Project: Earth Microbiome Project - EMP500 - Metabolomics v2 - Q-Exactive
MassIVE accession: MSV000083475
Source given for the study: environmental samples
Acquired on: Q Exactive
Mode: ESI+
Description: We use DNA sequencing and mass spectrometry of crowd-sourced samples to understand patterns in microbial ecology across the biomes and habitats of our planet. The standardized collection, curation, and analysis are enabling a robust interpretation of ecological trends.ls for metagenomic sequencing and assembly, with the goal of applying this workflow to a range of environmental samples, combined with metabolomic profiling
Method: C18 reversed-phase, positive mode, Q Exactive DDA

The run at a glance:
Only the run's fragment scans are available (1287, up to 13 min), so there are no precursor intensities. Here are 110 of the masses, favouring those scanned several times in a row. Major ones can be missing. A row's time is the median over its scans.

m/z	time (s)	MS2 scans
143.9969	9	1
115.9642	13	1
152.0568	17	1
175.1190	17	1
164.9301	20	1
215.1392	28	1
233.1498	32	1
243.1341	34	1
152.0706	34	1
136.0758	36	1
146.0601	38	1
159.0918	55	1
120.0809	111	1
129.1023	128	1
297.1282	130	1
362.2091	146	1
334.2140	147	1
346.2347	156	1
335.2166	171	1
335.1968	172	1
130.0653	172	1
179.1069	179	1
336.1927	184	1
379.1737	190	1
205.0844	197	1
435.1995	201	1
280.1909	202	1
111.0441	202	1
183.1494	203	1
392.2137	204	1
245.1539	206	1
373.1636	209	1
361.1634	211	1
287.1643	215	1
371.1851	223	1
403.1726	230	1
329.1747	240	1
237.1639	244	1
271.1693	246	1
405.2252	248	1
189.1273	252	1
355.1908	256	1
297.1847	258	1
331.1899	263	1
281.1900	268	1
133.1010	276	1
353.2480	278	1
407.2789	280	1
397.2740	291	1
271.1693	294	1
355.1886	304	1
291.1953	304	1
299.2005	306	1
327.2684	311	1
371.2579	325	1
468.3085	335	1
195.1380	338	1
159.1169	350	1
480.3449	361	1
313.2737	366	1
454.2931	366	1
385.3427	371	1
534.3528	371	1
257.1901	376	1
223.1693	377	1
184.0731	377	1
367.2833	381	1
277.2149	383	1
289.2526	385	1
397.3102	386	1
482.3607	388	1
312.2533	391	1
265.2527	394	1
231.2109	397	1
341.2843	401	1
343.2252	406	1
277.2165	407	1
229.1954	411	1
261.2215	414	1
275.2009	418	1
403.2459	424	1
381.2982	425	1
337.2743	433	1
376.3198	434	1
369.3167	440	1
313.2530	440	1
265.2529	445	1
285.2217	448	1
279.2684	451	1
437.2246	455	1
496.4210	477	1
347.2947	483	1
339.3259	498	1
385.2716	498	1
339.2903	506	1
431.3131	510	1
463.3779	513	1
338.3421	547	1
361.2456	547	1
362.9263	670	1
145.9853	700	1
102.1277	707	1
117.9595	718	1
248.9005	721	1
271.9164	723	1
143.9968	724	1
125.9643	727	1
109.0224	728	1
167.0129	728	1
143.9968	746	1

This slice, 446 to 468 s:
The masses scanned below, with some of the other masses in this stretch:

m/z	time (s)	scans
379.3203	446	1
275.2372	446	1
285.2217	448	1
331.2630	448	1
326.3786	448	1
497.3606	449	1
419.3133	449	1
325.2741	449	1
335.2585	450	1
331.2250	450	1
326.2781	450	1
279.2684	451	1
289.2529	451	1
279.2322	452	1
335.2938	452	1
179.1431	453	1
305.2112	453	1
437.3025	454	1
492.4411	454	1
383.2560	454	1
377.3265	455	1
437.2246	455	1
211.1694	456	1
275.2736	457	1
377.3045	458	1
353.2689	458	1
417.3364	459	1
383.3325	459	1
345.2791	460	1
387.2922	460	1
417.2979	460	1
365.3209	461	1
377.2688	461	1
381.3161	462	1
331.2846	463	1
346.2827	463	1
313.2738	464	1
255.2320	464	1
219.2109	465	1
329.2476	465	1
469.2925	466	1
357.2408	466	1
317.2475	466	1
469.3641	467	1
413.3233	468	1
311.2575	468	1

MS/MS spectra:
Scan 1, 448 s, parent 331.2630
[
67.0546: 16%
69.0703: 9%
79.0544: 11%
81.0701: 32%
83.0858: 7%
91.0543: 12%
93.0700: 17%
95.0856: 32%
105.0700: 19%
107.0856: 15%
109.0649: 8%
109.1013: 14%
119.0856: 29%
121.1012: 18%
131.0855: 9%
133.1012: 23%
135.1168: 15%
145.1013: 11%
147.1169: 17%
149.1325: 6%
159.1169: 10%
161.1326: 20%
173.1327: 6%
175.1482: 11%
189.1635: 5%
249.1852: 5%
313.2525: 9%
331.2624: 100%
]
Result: Likely formula C22H34O2 ([M+H]+, ion C22H35O2+). Estimated probability 0.72.
Peaks: 331.2624 = precursor; 313.2525 = C22H33O+ (loss of H2O); 249.1852 = C16H25O2+ (loss of C6H10); 189.1635 = C14H21+; 175.1482 = C13H19+; 173.1327 = C13H17+; 161.1326 = C12H17+; 149.1325 = C11H17+; 119.0856 = C9H11+; 109.1013 = C8H13+; 109.0649 = C7H9O+; 107.0856 = C8H11+; 105.0700 = C8H9+; 95.0856 = C7H11+; 93.0700 = C7H9+; 91.0543 = C7H7+; 83.0858 = C6H11+; 81.0701 = C6H9+; 79.0544 = C6H7+; 69.0703 = C5H9+; 67.0546 = C5H7+

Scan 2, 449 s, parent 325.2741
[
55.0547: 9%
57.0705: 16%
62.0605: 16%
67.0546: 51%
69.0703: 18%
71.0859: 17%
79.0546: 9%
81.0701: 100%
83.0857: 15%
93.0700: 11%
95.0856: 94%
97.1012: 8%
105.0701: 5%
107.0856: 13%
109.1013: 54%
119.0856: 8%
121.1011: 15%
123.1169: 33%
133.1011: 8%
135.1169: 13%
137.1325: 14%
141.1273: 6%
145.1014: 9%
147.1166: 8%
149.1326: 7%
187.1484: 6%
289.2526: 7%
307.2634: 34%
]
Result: The ion is C20H37O3+. Estimated probability 1.00.
Peaks: 307.2634 = C20H35O2+ (loss of H2O); 289.2526 = C20H33O+ (loss of 2 H2O); 149.1326 = C11H17+; 141.1273 = C9H17O+; 137.1325 = C10H17+; 123.1169 = C9H15+; 119.0856 = C9H11+; 109.1013 = C8H13+; 107.0856 = C8H11+; 105.0701 = C8H9+; 97.1012 = C7H13+; 95.0856 = C7H11+; 93.0700 = C7H9+; 83.0857 = C6H11+; 81.0701 = C6H9+; 79.0546 = C6H7+; 71.0859 = C5H11+; 69.0703 = C5H9+; 67.0546 = C5H7+; 57.0705 = C4H9+; 55.0547 = C4H7+

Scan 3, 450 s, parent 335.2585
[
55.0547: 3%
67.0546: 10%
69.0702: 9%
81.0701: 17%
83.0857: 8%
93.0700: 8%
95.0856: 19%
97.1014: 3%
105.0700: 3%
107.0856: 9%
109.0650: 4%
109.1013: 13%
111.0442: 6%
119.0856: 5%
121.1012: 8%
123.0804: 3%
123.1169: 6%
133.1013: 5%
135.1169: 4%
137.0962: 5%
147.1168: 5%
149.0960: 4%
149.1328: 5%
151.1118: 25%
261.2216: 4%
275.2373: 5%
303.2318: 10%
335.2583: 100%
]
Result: The ion is C21H35O3+. Estimated probability 0.99.
Peaks: 335.2583 = precursor; 303.2318 = C20H31O2+ (loss of CH4O); 275.2373 = C19H31O+ (loss of C2H4O2); 261.2216 = C18H29O+ (loss of C3H6O2); 151.1118 = C10H15O+; 149.1328 = C11H17+; 149.0960 = C10H13O+; 137.0962 = C9H13O+; 123.1169 = C9H15+; 123.0804 = C8H11O+; 119.0856 = C9H11+; 111.0442 = C6H7O2+; 109.1013 = C8H13+; 109.0650 = C7H9O+; 107.0856 = C8H11+; 105.0700 = C8H9+; 97.1014 = C7H13+; 95.0856 = C7H11+; 93.0700 = C7H9+; 83.0857 = C6H11+; 81.0701 = C6H9+; 69.0702 = C5H9+; 67.0546 = C5H7+; 55.0547 = C4H7+

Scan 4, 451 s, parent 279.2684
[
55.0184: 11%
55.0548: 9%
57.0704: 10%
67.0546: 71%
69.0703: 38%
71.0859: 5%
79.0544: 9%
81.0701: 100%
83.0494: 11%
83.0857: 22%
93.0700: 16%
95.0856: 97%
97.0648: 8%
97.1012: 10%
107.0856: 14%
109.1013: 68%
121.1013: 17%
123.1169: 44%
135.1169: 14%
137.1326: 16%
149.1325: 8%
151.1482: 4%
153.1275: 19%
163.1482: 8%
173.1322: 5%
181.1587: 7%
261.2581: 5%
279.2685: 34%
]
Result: The ion is C19H35O+. Estimated probability 1.00.
Peaks: 279.2685 = precursor; 261.2581 = C19H33+ (loss of H2O); 181.1587 = C12H21O+ (loss of C7H14); 163.1482 = C12H19+; 153.1275 = C10H17O+; 151.1482 = C11H19+; 149.1325 = C11H17+; 137.1326 = C10H17+; 123.1169 = C9H15+; 109.1013 = C8H13+; 107.0856 = C8H11+; 97.1012 = C7H13+; 97.0648 = C6H9O+; 95.0856 = C7H11+; 93.0700 = C7H9+; 83.0857 = C6H11+; 83.0494 = C5H7O+; 81.0701 = C6H9+; 79.0544 = C6H7+; 71.0859 = C5H11+; 69.0703 = C5H9+; 67.0546 = C5H7+; 57.0704 = C4H9+; 55.0548 = C4H7+; 55.0184 = C3H3O+

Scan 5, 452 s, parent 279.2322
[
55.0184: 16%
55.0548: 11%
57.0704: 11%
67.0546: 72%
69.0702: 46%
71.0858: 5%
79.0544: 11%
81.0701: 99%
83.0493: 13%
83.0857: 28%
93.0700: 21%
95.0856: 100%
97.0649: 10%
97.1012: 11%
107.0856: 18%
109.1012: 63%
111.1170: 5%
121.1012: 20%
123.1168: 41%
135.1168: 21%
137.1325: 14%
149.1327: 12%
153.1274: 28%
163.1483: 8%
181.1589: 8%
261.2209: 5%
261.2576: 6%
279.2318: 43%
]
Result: The ion is C18H31O2+. Estimated probability 1.00. Likely class: Fatty Acyls.
Peaks: 279.2318 = precursor; 261.2209 = C18H29O+ (loss of H2O); 181.1589 = C12H21O+ (loss of C6H10O); 163.1483 = C12H19+; 153.1274 = C10H17O+; 149.1327 = C11H17+; 137.1325 = C10H17+; 123.1168 = C9H15+; 111.1170 = C8H15+; 109.1012 = C8H13+; 107.0856 = C8H11+; 97.1012 = C7H13+; 97.0649 = C6H9O+; 95.0856 = C7H11+; 93.0700 = C7H9+; 83.0857 = C6H11+; 83.0493 = C5H7O+; 81.0701 = C6H9+; 79.0544 = C6H7+; 71.0858 = C5H11+; 69.0702 = C5H9+; 67.0546 = C5H7+; 57.0704 = C4H9+; 55.0548 = C4H7+; 55.0184 = C3H3O+

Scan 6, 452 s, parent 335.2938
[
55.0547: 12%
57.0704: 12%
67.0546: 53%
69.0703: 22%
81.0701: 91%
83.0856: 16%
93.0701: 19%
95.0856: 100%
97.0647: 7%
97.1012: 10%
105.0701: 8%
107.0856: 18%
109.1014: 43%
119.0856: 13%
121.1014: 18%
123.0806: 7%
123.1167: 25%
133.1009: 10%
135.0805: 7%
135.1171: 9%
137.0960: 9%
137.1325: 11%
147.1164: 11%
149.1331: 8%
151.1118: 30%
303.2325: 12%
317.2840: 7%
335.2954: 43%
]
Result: The ion is C22H39O2+. Estimated probability 1.00.
Peaks: 335.2954 = precursor; 317.2840 = C22H37O+ (loss of H2O); 151.1118 = C10H15O+; 149.1331 = C11H17+; 137.1325 = C10H17+; 137.0960 = C9H13O+; 135.0805 = C9H11O+; 123.1167 = C9H15+; 123.0806 = C8H11O+; 119.0856 = C9H11+; 109.1014 = C8H13+; 107.0856 = C8H11+; 105.0701 = C8H9+; 97.1012 = C7H13+; 97.0647 = C6H9O+; 95.0856 = C7H11+; 93.0701 = C7H9+; 83.0856 = C6H11+; 81.0701 = C6H9+; 69.0703 = C5H9+; 67.0546 = C5H7+; 57.0704 = C4H9+; 55.0547 = C4H7+

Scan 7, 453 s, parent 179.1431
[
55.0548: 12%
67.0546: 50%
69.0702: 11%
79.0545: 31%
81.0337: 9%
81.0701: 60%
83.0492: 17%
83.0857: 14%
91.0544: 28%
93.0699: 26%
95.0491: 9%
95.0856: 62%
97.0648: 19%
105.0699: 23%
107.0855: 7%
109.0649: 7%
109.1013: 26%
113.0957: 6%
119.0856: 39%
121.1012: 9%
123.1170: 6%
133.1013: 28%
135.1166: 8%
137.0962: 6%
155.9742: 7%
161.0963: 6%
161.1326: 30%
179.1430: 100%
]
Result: The ion is C12H19O+. Estimated probability 1.00.
Peaks: 179.1430 = precursor; 161.1326 = C12H17+ (loss of H2O); 137.0962 = C9H13O+ (loss of C3H6); 123.1170 = C9H15+ (loss of C3H4O); 119.0856 = C9H11+ (loss of C3H8O); 113.0957 = C7H13O+ (loss of C5H6); 109.1013 = C8H13+ (loss of C4H6O); 109.0649 = C7H9O+ (loss of C5H10); 107.0855 = C8H11+ (loss of C4H8O); 105.0699 = C8H9+ (loss of C4H10O); 97.0648 = C6H9O+ (loss of C6H10); 95.0856 = C7H11+ (loss of C5H8O); 95.0491 = C6H7O+ (loss of C6H12); 93.0699 = C7H9+ (loss of C5H10O); 91.0544 = C7H7+ (loss of C5H12O); 83.0857 = C6H11+ (loss of C6H8O); 83.0492 = C5H7O+ (loss of C7H12); 81.0701 = C6H9+ (loss of C6H10O); 81.0337 = C5H5O+ (loss of C7H14); 79.0545 = C6H7+; 69.0702 = C5H9+; 67.0546 = C5H7+; 55.0548 = C4H7+

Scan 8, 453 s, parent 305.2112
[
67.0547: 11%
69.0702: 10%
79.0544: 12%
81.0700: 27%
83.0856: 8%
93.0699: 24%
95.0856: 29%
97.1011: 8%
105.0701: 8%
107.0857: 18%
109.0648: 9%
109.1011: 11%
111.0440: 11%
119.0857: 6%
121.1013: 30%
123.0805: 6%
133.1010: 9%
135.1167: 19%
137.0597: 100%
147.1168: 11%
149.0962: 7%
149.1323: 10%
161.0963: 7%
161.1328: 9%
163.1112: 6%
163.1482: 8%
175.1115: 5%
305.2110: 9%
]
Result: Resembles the [M+H-H2O]+ spectrum of FA 18:3;O (m/z 277.2162); the precursor differs by +CO. Ion formula C19H29O3+. The formula is firmer than the structure.
Peaks: 305.2110 = precursor; 175.1115 = C12H15O+; 163.1482 = C12H19+; 163.1112 = C11H15O+; 161.1328 = C12H17+; 161.0963 = C11H13O+; 149.1323 = C11H17+; 149.0962 = C10H13O+; 137.0597 = C8H9O2+; 123.0805 = C8H11O+; 119.0857 = C9H11+; 111.0440 = C6H7O2+; 109.1011 = C8H13+; 109.0648 = C7H9O+; 107.0857 = C8H11+; 105.0701 = C8H9+; 97.1011 = C7H13+; 95.0856 = C7H11+; 93.0699 = C7H9+; 83.0856 = C6H11+; 81.0700 = C6H9+; 79.0544 = C6H7+; 69.0702 = C5H9+; 67.0547 = C5H7+

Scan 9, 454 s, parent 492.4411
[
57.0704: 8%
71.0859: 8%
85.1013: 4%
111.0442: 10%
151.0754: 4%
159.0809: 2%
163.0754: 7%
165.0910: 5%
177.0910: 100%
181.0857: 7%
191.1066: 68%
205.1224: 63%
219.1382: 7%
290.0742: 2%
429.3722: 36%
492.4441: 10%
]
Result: Ion formula probably C31H58NO3+. Estimated probability 0.87.
Peaks: 492.4441 = precursor; 429.3722 = C29H49O2+; 219.1382 = C14H19O2+; 205.1224 = C13H17O2+; 191.1066 = C12H15O2+; 181.0857 = C10H13O3+; 177.0910 = C11H13O2+; 165.0910 = C10H13O2+; 163.0754 = C10H11O2+; 111.0442 = C6H7O2+; 71.0859 = C5H11+; 57.0704 = C4H9+

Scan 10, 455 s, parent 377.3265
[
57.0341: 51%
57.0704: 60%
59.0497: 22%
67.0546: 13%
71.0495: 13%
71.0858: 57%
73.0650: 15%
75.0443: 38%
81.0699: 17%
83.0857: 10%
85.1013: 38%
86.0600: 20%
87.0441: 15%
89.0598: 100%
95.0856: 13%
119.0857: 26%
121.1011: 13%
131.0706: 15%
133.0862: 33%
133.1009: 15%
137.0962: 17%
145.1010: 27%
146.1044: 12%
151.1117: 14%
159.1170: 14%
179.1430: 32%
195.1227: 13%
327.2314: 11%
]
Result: Likely formula C21H44O5 ([M+H]+, ion C21H45O5+). Estimated probability 0.91. Likely class: Glycerolipids.
Peaks: 195.1227 = C8H19O5+; 179.1430 = C12H19O+; 151.1117 = C10H15O+; 137.0962 = C9H13O+; 131.0706 = C6H11O3+; 119.0857 = C9H11+; 95.0856 = C7H11+; 87.0441 = C4H7O2+; 85.1013 = C6H13+; 83.0857 = C6H11+; 81.0699 = C6H9+; 75.0443 = C3H7O2+; 73.0650 = C4H9O+; 71.0858 = C5H11+; 71.0495 = C4H7O+; 67.0546 = C5H7+; 59.0497 = C3H7O+; 57.0704 = C4H9+; 57.0341 = C3H5O+
Candidates for C21H44O5 [M+H]+, with the chance of each: 3-(2-methoxy-3-tetradecoxypropoxy)propane-1,2-diol, CCCCCCCCCCCCCCOCC(COCC(O)CO)OC: 8%; CCCCCCCCCCCCCCCOCC(O)COCC(O)CO (in silico): 7%; 3-(1-methoxy-3-tetradecoxypropan-2-yl)oxypropane-1,2-diol, CCCCCCCCCCCCCCOCC(COC)OCC(O)CO: 4%; CC(C)CCCC(C)CCCC(C)CCOCC(O)COCC(O)CO (in silico): 3%; none of these: 78%

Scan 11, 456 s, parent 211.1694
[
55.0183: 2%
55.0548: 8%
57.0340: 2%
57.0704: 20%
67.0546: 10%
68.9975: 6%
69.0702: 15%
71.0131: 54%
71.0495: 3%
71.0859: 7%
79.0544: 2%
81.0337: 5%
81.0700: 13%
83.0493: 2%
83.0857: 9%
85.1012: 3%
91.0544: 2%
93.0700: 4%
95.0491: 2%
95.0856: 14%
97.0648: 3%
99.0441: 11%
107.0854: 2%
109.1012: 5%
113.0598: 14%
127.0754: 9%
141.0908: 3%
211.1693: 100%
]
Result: The ion is C13H23O2+. Estimated probability 0.99.
Peaks: 211.1693 = precursor; 141.0908 = C8H13O2+ (loss of C5H10); 127.0754 = C7H11O2+ (loss of C6H12); 113.0598 = C6H9O2+ (loss of C7H14); 109.1012 = C8H13+; 107.0854 = C8H11+; 99.0441 = C5H7O2+; 97.0648 = C6H9O+; 95.0856 = C7H11+; 95.0491 = C6H7O+; 93.0700 = C7H9+; 85.1012 = C6H13+; 83.0857 = C6H11+; 83.0493 = C5H7O+; 81.0700 = C6H9+; 81.0337 = C5H5O+; 79.0544 = C6H7+; 71.0859 = C5H11+; 71.0495 = C4H7O+; 71.0131 = C3H3O2+; 69.0702 = C5H9+; 68.9975 = C3HO2+; 67.0546 = C5H7+; 57.0704 = C4H9+; 55.0548 = C4H7+

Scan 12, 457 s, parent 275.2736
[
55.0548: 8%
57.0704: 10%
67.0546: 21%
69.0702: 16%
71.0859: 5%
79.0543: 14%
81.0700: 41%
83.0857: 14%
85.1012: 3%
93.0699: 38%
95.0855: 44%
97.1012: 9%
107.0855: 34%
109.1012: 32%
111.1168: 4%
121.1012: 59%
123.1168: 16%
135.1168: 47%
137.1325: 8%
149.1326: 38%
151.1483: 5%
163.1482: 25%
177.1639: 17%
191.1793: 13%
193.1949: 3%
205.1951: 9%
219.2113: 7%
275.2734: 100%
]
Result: The ion is C20H35+. Estimated probability 1.00.
Peaks: 275.2734 = precursor; 219.2113 = C16H27+ (loss of C4H8); 205.1951 = C15H25+ (loss of C5H10); 193.1949 = C14H25+ (loss of C6H10); 191.1793 = C14H23+ (loss of C6H12); 177.1639 = C13H21+ (loss of C7H14); 163.1482 = C12H19+; 151.1483 = C11H19+; 149.1326 = C11H17+; 137.1325 = C10H17+; 123.1168 = C9H15+; 111.1168 = C8H15+; 109.1012 = C8H13+; 107.0855 = C8H11+; 97.1012 = C7H13+; 95.0855 = C7H11+; 93.0699 = C7H9+; 85.1012 = C6H13+; 83.0857 = C6H11+; 81.0700 = C6H9+; 79.0543 = C6H7+; 71.0859 = C5H11+; 69.0702 = C5H9+; 67.0546 = C5H7+; 57.0704 = C4H9+; 55.0548 = C4H7+

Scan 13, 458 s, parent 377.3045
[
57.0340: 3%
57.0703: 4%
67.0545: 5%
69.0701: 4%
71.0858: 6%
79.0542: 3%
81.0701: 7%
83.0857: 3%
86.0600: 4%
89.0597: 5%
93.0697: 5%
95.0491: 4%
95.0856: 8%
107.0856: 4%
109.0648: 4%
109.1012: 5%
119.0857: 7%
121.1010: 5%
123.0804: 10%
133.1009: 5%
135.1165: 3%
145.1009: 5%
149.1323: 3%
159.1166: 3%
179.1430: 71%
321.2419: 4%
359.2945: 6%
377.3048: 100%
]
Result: Ion formula probably C24H41O3+. Estimated probability 0.52.
Peaks: 377.3048 = precursor; 359.2945 = C24H39O2+ (loss of H2O); 321.2419 = C20H33O3+ (loss of C4H8); 179.1430 = C12H19O+; 149.1323 = C11H17+; 123.0804 = C8H11O+; 119.0857 = C9H11+; 109.1012 = C8H13+; 109.0648 = C7H9O+; 107.0856 = C8H11+; 95.0856 = C7H11+; 95.0491 = C6H7O+; 93.0697 = C7H9+; 81.0701 = C6H9+; 71.0858 = C5H11+; 69.0701 = C5H9+; 67.0545 = C5H7+; 57.0703 = C4H9+
Candidates for C24H40O3 [M+H]+, with the chance of each: CCCCCc1oc(C=CCCCCCCCCCCC(=O)O)c(C)c1C (in silico): 20%; none of these: 80%

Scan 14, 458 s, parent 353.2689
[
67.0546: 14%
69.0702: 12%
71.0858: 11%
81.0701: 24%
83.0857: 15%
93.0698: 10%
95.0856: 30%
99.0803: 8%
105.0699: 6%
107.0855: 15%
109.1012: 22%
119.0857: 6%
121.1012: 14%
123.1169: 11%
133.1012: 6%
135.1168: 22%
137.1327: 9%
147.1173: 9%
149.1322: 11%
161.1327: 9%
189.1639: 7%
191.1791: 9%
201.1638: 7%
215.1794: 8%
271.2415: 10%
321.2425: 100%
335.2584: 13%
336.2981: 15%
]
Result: The ion is C21H37O4+. Estimated probability 1.00.
Peaks: 335.2584 = C21H35O3+ (loss of H2O); 321.2425 = C20H33O3+ (loss of CH4O); 271.2415 = C20H31+; 191.1791 = C14H23+; 189.1639 = C14H21+; 161.1327 = C12H17+; 149.1322 = C11H17+; 137.1327 = C10H17+; 123.1169 = C9H15+; 119.0857 = C9H11+; 109.1012 = C8H13+; 107.0855 = C8H11+; 105.0699 = C8H9+; 99.0803 = C6H11O+; 95.0856 = C7H11+; 93.0698 = C7H9+; 83.0857 = C6H11+; 81.0701 = C6H9+; 71.0858 = C5H11+; 69.0702 = C5H9+; 67.0546 = C5H7+

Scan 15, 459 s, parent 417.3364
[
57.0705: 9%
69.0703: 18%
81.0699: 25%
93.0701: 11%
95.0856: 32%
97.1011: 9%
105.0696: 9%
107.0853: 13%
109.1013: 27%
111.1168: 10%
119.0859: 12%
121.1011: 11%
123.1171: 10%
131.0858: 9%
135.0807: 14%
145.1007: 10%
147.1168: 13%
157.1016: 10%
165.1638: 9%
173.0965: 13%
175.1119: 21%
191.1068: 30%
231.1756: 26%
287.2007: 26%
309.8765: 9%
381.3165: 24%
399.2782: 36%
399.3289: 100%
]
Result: The ion is C27H45O3+. Estimated probability 0.99. Likely class: Steroids and steroid derivatives.
Peaks: 381.3165 = C27H41O+ (loss of 2 H2O); 287.2007 = C19H27O2+; 191.1068 = C12H15O2+; 175.1119 = C12H15O+; 173.0965 = C12H13O+; 165.1638 = C12H21+; 157.1016 = C12H13+; 135.0807 = C9H11O+; 123.1171 = C9H15+; 119.0859 = C9H11+; 111.1168 = C8H15+; 109.1013 = C8H13+; 107.0853 = C8H11+; 105.0696 = C8H9+; 97.1011 = C7H13+; 95.0856 = C7H11+; 93.0701 = C7H9+; 81.0699 = C6H9+; 69.0703 = C5H9+; 57.0705 = C4H9+
Candidates for C27H44O3 [M+H]+, with the chance of each: 5alpha,8alpha-epidioxycholest-6-en-3beta-ol, CC(C)CCCC(C)C1CCC2C1(C)CCC1C23C=CC2(CC(O)CCC12C)OO3: 7%; CC(C)CCCC(C)C1CCC2C3=CC(=O)C4CC(O)C(O)CC4(C)C3CCC21C: 7%; CC(C)CCCC(C)C1CCC2C3C(=O)C(O)=C4CC(O)CCC4(C)C3CCC12C: 6%; 7-keto-25-hydroxycholesterol, CC(CCCC(C)(C)O)C1CCC2C3C(=O)C=C4CC(O)CCC4(C)C3CCC12C: 5%; DHCEO, CC(C)CCCC(C)C1CCC2C3=CC(=O)C4(O)CC(O)CCC4(C)C3CCC21C: 5%; none of these: 70%

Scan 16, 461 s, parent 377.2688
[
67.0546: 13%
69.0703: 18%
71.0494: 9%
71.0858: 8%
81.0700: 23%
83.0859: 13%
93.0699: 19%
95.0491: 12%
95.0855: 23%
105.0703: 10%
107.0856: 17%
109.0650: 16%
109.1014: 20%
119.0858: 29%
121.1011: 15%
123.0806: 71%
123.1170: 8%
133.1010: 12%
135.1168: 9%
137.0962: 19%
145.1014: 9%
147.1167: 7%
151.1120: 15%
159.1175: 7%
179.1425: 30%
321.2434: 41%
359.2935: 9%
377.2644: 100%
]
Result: The ion is C23H37O4+. This ion alone may not settle the call. Estimated probability 0.93.
Peaks: 377.2644 = precursor; 321.2434 = C20H33O3+ (loss of C3H4O); 179.1425 = C12H19O+; 151.1120 = C10H15O+; 137.0962 = C9H13O+; 123.1170 = C9H15+; 123.0806 = C8H11O+; 119.0858 = C9H11+; 109.1014 = C8H13+; 109.0650 = C7H9O+; 107.0856 = C8H11+; 105.0703 = C8H9+; 95.0855 = C7H11+; 95.0491 = C6H7O+; 93.0699 = C7H9+; 83.0859 = C6H11+; 81.0700 = C6H9+; 71.0858 = C5H11+; 71.0494 = C4H7O+; 69.0703 = C5H9+; 67.0546 = C5H7+

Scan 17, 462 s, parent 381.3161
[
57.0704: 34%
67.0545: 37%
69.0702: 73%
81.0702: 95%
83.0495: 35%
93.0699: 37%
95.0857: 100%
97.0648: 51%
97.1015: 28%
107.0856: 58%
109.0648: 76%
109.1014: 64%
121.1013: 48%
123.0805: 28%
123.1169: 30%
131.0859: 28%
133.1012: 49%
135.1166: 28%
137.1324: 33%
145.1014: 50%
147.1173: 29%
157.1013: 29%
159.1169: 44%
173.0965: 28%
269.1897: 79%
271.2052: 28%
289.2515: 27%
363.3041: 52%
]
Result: The ion is C27H41O+. Estimated probability 0.97. Likely class: Steroids and steroid derivatives.
Peaks: 363.3041 = C27H39+ (loss of H2O); 271.2052 = C19H27O+; 269.1897 = C19H25O+; 173.0965 = C12H13O+; 157.1013 = C12H13+; 137.1324 = C10H17+; 123.1169 = C9H15+; 123.0805 = C8H11O+; 109.1014 = C8H13+; 109.0648 = C7H9O+; 107.0856 = C8H11+; 97.1015 = C7H13+; 97.0648 = C6H9O+; 95.0857 = C7H11+; 93.0699 = C7H9+; 83.0495 = C5H7O+; 81.0702 = C6H9+; 69.0702 = C5H9+; 67.0545 = C5H7+; 57.0704 = C4H9+

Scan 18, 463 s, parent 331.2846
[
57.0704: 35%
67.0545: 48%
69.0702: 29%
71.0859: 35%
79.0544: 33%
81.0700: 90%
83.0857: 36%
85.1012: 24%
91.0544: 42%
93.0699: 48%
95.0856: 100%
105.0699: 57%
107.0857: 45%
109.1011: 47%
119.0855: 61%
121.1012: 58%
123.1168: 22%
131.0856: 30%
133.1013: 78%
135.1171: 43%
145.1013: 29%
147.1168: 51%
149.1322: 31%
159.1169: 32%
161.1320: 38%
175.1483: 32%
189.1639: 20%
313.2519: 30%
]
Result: Likely formula C19H38O4 ([M+H]+, ion C19H39O4+). Estimated probability 0.94.
Peaks: 175.1483 = C13H19+; 161.1320 = C12H17+; 149.1322 = C11H17+; 123.1168 = C9H15+; 119.0855 = C9H11+; 109.1011 = C8H13+; 107.0857 = C8H11+; 105.0699 = C8H9+; 95.0856 = C7H11+; 93.0699 = C7H9+; 91.0544 = C7H7+; 85.1012 = C6H13+; 83.0857 = C6H11+; 81.0700 = C6H9+; 79.0544 = C6H7+; 71.0859 = C5H11+; 69.0702 = C5H9+; 67.0545 = C5H7+; 57.0704 = C4H9+

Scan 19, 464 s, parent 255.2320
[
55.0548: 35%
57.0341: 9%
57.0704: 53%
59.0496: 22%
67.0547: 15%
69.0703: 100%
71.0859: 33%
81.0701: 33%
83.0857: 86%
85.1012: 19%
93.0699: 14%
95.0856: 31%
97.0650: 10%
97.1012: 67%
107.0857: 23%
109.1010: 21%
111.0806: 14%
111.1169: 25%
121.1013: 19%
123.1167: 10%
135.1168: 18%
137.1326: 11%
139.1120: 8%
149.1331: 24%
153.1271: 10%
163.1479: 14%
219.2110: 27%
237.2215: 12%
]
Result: The ion is C16H31O2+. Estimated probability 1.00. Likely class: Fatty Acyls.
Peaks: 237.2215 = C16H29O+ (loss of H2O); 219.2110 = C16H27+ (loss of 2 H2O); 153.1271 = C10H17O+; 139.1120 = C9H15O+; 137.1326 = C10H17+; 123.1167 = C9H15+; 111.1169 = C8H15+; 111.0806 = C7H11O+; 109.1010 = C8H13+; 107.0857 = C8H11+; 97.1012 = C7H13+; 97.0650 = C6H9O+; 95.0856 = C7H11+; 93.0699 = C7H9+; 85.1012 = C6H13+; 83.0857 = C6H11+; 81.0701 = C6H9+; 71.0859 = C5H11+; 69.0703 = C5H9+; 67.0547 = C5H7+; 59.0496 = C3H7O+; 57.0704 = C4H9+; 57.0341 = C3H5O+; 55.0548 = C4H7+

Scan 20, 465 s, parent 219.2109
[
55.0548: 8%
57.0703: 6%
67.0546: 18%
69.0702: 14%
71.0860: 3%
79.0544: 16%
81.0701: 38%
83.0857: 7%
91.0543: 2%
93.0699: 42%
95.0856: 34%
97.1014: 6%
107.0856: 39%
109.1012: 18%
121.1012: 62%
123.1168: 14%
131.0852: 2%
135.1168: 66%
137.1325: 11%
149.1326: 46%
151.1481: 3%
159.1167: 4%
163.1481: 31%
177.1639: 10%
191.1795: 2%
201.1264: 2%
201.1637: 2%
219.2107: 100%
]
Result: The ion is C16H27+. Estimated probability 1.00.
Peaks: 219.2107 = precursor; 177.1639 = C13H21+ (loss of C3H6); 163.1481 = C12H19+ (loss of C4H8); 151.1481 = C11H19+ (loss of C5H8); 149.1326 = C11H17+ (loss of C5H10); 137.1325 = C10H17+ (loss of C6H10); 123.1168 = C9H15+ (loss of C7H12); 109.1012 = C8H13+; 107.0856 = C8H11+; 97.1014 = C7H13+; 95.0856 = C7H11+; 93.0699 = C7H9+; 83.0857 = C6H11+; 81.0701 = C6H9+; 79.0544 = C6H7+; 71.0860 = C5H11+; 69.0702 = C5H9+; 67.0546 = C5H7+; 57.0703 = C4H9+; 55.0548 = C4H7+

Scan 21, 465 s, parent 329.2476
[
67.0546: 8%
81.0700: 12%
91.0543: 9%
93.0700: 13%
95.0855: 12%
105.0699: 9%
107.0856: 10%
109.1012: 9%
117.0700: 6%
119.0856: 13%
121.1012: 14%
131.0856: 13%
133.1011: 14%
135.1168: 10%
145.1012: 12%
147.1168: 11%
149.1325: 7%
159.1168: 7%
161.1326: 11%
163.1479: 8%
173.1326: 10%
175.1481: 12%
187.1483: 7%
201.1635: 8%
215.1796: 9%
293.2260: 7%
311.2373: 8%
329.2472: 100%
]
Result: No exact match. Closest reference: FA 20:4;O ([M+H-H2O]+ 303.2319), shifted by +26.0157 (+C2H2). Ion formula C22H33O2+. Likely change: C2H2 more (two carbons and a double bond). The link is tentative.
Peaks: 329.2472 = precursor; 311.2373 = C22H31O+ (loss of H2O); 293.2260 = C22H29+ (loss of 2 H2O); 215.1796 = C16H23+; 201.1635 = C15H21+; 187.1483 = C14H19+; 175.1481 = C13H19+; 173.1326 = C13H17+; 163.1479 = C12H19+; 161.1326 = C12H17+; 149.1325 = C11H17+; 119.0856 = C9H11+; 117.0700 = C9H9+; 109.1012 = C8H13+; 107.0856 = C8H11+; 105.0699 = C8H9+; 95.0855 = C7H11+; 93.0700 = C7H9+; 91.0543 = C7H7+; 81.0700 = C6H9+; 67.0546 = C5H7+

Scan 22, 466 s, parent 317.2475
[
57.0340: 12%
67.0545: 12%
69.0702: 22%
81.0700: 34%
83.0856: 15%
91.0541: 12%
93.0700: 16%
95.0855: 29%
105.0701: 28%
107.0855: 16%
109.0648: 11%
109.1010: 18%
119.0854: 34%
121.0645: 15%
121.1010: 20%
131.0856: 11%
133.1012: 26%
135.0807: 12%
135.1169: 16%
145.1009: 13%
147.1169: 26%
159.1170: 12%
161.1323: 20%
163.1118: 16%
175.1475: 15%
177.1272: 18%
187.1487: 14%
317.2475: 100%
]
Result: The ion is C21H33O2+. Estimated probability 1.00.
Peaks: 317.2475 = precursor; 187.1487 = C14H19+; 177.1272 = C12H17O+; 175.1475 = C13H19+; 163.1118 = C11H15O+; 161.1323 = C12H17+; 135.0807 = C9H11O+; 121.0645 = C8H9O+; 119.0854 = C9H11+; 109.1010 = C8H13+; 109.0648 = C7H9O+; 107.0855 = C8H11+; 105.0701 = C8H9+; 95.0855 = C7H11+; 93.0700 = C7H9+; 91.0541 = C7H7+; 83.0856 = C6H11+; 81.0700 = C6H9+; 69.0702 = C5H9+; 67.0545 = C5H7+; 57.0340 = C3H5O+

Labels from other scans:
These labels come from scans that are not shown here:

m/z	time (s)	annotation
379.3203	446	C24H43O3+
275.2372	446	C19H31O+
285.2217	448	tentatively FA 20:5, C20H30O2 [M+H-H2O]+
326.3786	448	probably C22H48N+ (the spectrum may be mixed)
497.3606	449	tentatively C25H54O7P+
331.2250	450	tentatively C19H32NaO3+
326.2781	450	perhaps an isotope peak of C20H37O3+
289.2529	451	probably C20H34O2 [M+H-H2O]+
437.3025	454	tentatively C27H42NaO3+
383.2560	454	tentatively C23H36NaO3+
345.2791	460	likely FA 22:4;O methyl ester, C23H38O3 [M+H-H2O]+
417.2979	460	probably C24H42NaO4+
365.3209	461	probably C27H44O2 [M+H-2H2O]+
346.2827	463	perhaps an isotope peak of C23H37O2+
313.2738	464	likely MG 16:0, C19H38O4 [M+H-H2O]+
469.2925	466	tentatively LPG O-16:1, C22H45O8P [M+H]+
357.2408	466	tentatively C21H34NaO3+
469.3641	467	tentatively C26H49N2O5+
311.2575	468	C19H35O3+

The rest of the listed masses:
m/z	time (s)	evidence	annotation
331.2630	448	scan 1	probably C22H34O2 [M+H]+
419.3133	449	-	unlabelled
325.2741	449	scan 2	C20H37O3+
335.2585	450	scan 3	C21H35O3+
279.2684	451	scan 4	C19H35O+
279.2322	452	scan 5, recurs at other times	C18H31O2+ (perhaps background, or a peak's tail)
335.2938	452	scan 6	C22H39O2+
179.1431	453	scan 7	C12H19O+
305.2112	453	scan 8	C19H29O3+
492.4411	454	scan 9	tentatively C31H58NO3+
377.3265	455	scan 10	probably C21H44O5 [M+H]+
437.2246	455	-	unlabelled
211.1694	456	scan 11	C13H23O2+
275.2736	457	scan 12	C20H35+
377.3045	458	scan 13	tentatively C24H41O3+
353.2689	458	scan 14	C21H37O4+
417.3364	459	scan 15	C27H45O3+
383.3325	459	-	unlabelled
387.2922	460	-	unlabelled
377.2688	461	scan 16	probably C23H37O4+
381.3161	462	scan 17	C27H41O+
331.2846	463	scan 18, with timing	probably [M+H]+ of the molecule that gives 313.2738 (likely MG 16:0)
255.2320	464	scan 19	C16H31O2+
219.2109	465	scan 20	C16H27+
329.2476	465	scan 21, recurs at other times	C22H33O2+ (perhaps background, or a peak's tail)
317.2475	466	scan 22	C21H33O2+
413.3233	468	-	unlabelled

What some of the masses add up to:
- At 464 s, 2 masses probably come from one molecule, likely MG 16:0 (C19H38O4): 313.2738 [M+H-H2O]+ and 331.2846 [M+H]+.